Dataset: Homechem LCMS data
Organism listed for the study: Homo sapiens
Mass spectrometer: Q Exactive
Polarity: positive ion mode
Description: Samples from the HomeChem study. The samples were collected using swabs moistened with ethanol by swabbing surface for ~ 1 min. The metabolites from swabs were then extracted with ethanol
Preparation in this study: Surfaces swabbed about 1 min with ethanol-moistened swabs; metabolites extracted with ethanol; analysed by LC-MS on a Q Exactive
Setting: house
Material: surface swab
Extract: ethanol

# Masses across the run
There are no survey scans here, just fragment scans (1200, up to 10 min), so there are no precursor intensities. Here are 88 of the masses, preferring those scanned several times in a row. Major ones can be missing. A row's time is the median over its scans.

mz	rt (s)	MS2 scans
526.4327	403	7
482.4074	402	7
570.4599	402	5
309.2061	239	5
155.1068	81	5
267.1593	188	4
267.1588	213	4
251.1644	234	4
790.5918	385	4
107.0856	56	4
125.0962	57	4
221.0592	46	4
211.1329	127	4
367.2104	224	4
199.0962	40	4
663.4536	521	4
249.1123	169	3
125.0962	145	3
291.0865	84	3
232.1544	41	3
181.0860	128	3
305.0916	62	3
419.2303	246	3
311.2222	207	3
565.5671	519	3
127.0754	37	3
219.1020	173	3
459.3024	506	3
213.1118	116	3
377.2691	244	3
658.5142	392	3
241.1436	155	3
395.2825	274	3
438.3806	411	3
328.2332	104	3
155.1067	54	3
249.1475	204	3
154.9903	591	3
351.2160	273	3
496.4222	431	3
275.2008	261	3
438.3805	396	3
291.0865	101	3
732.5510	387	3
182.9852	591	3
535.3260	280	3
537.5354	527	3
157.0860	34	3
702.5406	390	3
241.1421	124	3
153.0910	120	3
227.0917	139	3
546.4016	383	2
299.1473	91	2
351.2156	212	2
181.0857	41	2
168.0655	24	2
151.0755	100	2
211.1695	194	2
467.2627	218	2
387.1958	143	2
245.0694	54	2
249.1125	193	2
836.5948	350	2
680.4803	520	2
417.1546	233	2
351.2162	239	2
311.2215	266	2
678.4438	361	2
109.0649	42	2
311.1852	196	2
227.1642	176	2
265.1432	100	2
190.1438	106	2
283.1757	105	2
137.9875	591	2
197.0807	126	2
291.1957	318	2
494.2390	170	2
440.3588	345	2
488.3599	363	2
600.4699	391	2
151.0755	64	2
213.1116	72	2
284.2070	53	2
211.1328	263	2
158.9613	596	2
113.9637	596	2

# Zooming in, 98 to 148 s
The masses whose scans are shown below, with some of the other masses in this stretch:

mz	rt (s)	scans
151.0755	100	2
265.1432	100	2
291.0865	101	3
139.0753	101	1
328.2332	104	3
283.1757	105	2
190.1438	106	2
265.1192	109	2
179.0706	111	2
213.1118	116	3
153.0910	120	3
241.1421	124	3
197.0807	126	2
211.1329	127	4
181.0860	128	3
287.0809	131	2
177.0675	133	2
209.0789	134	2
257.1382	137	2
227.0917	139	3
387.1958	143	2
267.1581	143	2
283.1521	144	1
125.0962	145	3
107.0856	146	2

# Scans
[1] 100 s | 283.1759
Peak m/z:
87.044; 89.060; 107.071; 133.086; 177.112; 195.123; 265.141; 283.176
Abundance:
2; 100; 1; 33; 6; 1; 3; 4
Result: Neutral formula C12H26O7 ([M+H]+); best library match Hexaethylene glycol, SMILES OCCOCCOCCOCCOCCOCCO. Belongs to Organic oxygen compounds > Organooxygen compounds.

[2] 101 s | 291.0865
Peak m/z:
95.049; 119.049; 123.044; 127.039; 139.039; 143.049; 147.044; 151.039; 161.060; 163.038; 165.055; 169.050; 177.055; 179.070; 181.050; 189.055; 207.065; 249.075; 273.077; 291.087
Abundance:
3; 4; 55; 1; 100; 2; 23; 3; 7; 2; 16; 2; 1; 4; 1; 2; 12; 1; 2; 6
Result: [M+H]+ of epicatechin (C15H14O6); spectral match. Oc1cc(O)c2c(c1)OC(c1ccc(O)c(O)c1)C(O)C2 Alternative with the same formula: 3`,4,4`,5,7-Pentahydroxyflavan (Oc1cc(O)c2c(c1)OC(c1ccc(O)c(O)c1)CC2O). Belongs to Flavonoids.

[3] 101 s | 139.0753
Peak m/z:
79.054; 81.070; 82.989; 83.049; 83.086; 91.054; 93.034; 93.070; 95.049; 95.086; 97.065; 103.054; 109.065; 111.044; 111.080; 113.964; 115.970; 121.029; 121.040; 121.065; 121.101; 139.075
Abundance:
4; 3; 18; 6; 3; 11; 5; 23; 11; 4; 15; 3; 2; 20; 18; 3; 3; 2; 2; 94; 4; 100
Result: Composition C8H11O2+; not identified further.
Candidates for C8H10O2 [M+H]+, with the chance of each:
8-hydroxyocta-2,4,6-trienal, O=CC=CC=CC=CCO, p=0.15
octa-4,6-diene-2,3-dione, CC=CC=CC(=O)C(C)=O, p=0.03
none of these, p=0.82

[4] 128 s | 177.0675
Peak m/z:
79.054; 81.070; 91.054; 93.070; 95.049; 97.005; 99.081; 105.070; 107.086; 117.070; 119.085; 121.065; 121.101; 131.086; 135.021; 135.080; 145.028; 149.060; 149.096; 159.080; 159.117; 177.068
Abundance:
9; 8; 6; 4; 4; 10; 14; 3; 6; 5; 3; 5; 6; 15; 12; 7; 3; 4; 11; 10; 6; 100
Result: Mass differences fit C3H6 to 135.021. Composition C7H14O3P+; not identified further. May be an in-source fragment.

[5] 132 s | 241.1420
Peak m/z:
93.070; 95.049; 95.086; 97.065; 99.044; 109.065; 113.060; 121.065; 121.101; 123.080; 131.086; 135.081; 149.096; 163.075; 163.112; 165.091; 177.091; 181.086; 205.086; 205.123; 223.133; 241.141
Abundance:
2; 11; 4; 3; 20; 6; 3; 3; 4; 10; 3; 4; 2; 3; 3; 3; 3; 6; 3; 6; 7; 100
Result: Low-mass fragments fit 123.080 C8H11O+, 121.101 C9H13+, 109.065 C7H9O+, 99.044 C5H7O2+, 95.049 C6H7O+.

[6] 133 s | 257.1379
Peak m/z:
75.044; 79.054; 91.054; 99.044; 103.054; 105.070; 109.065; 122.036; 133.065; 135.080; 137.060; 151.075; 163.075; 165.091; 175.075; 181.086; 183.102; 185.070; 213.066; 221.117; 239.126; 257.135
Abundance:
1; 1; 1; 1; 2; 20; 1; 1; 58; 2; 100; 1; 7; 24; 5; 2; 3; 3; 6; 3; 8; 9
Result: Tentatively 2-[4-(3-Hydroxypropyl)-2-methoxyphenoxy]-1,3-propanediol, COc1cc(CCCO)ccc1OC(CO)CO (C13H20O5, [M+H]+). Class: Phenol ethers.
Candidates for C13H20O5 [M+H]+, with the chance of each:
2-[4-(3-Hydroxypropyl)-2-methoxyphenoxy]-1,3-propanediol, COc1cc(CCCO)ccc1OC(CO)CO, p=0.65
none of these, p=0.35

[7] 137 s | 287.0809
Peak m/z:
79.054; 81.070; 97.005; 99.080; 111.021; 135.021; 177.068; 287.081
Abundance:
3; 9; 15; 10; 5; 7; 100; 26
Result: [M+H]+ of C9H20O6P2, probably CCC1(COP(C)(=O)OC)COP(C)(=O)OC1. Class: Organooxygen compounds.
Candidates for C9H20O6P2 [M+H]+, with the chance of each:
CCC1(COP(C)(=O)OC)COP(C)(=O)OC1, p=0.78
none of these, p=0.22

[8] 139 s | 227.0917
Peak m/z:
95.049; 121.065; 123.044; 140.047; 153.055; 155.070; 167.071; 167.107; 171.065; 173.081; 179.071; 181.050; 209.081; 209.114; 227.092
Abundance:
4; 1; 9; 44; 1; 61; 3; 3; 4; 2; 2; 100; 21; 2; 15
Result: Mass differences fit H2O to 209.081, C2H6O to 181.050. Fragments: 209.081 C11H13O4+, 181.050 C9H9O4+, 155.070 C8H11O3+, 123.044 C7H7O2+. [M+H]+ of C11H14O5; a weak lead is COc1cc(C(=O)CCO)cc(OC)c1O or something close to it. Class: Organooxygen compounds.
Candidates for C11H14O5 [M+H]+, with the chance of each:
COc1cc(C(=O)CCO)cc(OC)c1O, p=0.40
none of these, p=0.60

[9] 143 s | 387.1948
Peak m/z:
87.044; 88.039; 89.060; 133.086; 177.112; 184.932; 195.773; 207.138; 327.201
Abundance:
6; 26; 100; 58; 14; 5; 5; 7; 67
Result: Low-mass fragments fit 133.086 C6H13O3+, 89.060 C4H9O2+, 88.039 C3H6NO2+, 87.044 C4H7O2+.

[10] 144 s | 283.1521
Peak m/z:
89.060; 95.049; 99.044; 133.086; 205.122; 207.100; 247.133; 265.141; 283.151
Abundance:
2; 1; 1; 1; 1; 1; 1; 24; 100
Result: Mass differences fit H2O to 265.141. Likely formula C13H24O5 ([M+Na]+, ion C13H24NaO5+).

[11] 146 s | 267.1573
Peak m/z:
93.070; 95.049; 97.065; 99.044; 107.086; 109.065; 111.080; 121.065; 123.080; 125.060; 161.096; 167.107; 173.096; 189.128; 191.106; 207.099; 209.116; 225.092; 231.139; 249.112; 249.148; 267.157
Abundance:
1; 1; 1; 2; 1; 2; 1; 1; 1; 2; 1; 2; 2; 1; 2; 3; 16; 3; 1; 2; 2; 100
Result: Composition C13H24NaO4+; not identified further. A better scan would help confirm this.
Candidates for C13H24O4 [M+Na]+, with the chance of each:
6-(1-hydroxybutyl)-2,2,6-trimethyloxane-3-carboxylic acid, CCCC(O)C1(C)CCC(C(=O)O)C(C)(C)O1, p=0.23
CC(C)C(O)C1(C)CCC(C(=O)O)C(C)(C)O1, p=0.08
COC(=O)C1CCC(C)(C(C)(C)O)OC1(C)C, p=0.03
none of these, p=0.66

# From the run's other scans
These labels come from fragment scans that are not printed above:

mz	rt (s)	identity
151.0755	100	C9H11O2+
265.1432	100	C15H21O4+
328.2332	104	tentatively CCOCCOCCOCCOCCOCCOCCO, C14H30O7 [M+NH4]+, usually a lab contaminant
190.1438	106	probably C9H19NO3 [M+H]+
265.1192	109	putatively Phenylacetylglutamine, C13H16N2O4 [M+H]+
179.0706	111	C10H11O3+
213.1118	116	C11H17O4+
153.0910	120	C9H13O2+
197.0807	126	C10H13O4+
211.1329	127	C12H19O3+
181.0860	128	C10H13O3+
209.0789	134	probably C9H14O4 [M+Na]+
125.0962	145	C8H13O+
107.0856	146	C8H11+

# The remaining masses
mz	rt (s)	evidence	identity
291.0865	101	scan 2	putatively epicatechin or an isomer, C15H14O6 [M+H]+
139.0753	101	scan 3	C8H11O2+
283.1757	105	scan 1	putatively Hexaethylene glycol, C12H26O7 [M+H]+, usually a lab contaminant
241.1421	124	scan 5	no label
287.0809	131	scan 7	likely CCC1(COP(C)(=O)OC)COP(C)(=O)OC1, C9H20O6P2 [M+H]+, usually a lab contaminant
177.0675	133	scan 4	probably C7H14O3P+
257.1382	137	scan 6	tentatively 2-[4-(3-Hydroxypropyl)-2-methoxyphenoxy]-1,3-propanediol, C13H20O5 [M+H]+
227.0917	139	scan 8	tentatively COc1cc(C(=O)CCO)cc(OC)c1O or an isomer, C11H14O5 [M+H]+
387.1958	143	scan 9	no label
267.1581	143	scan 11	probably C13H24NaO4+
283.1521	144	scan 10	probably C13H24O5 [M+Na]+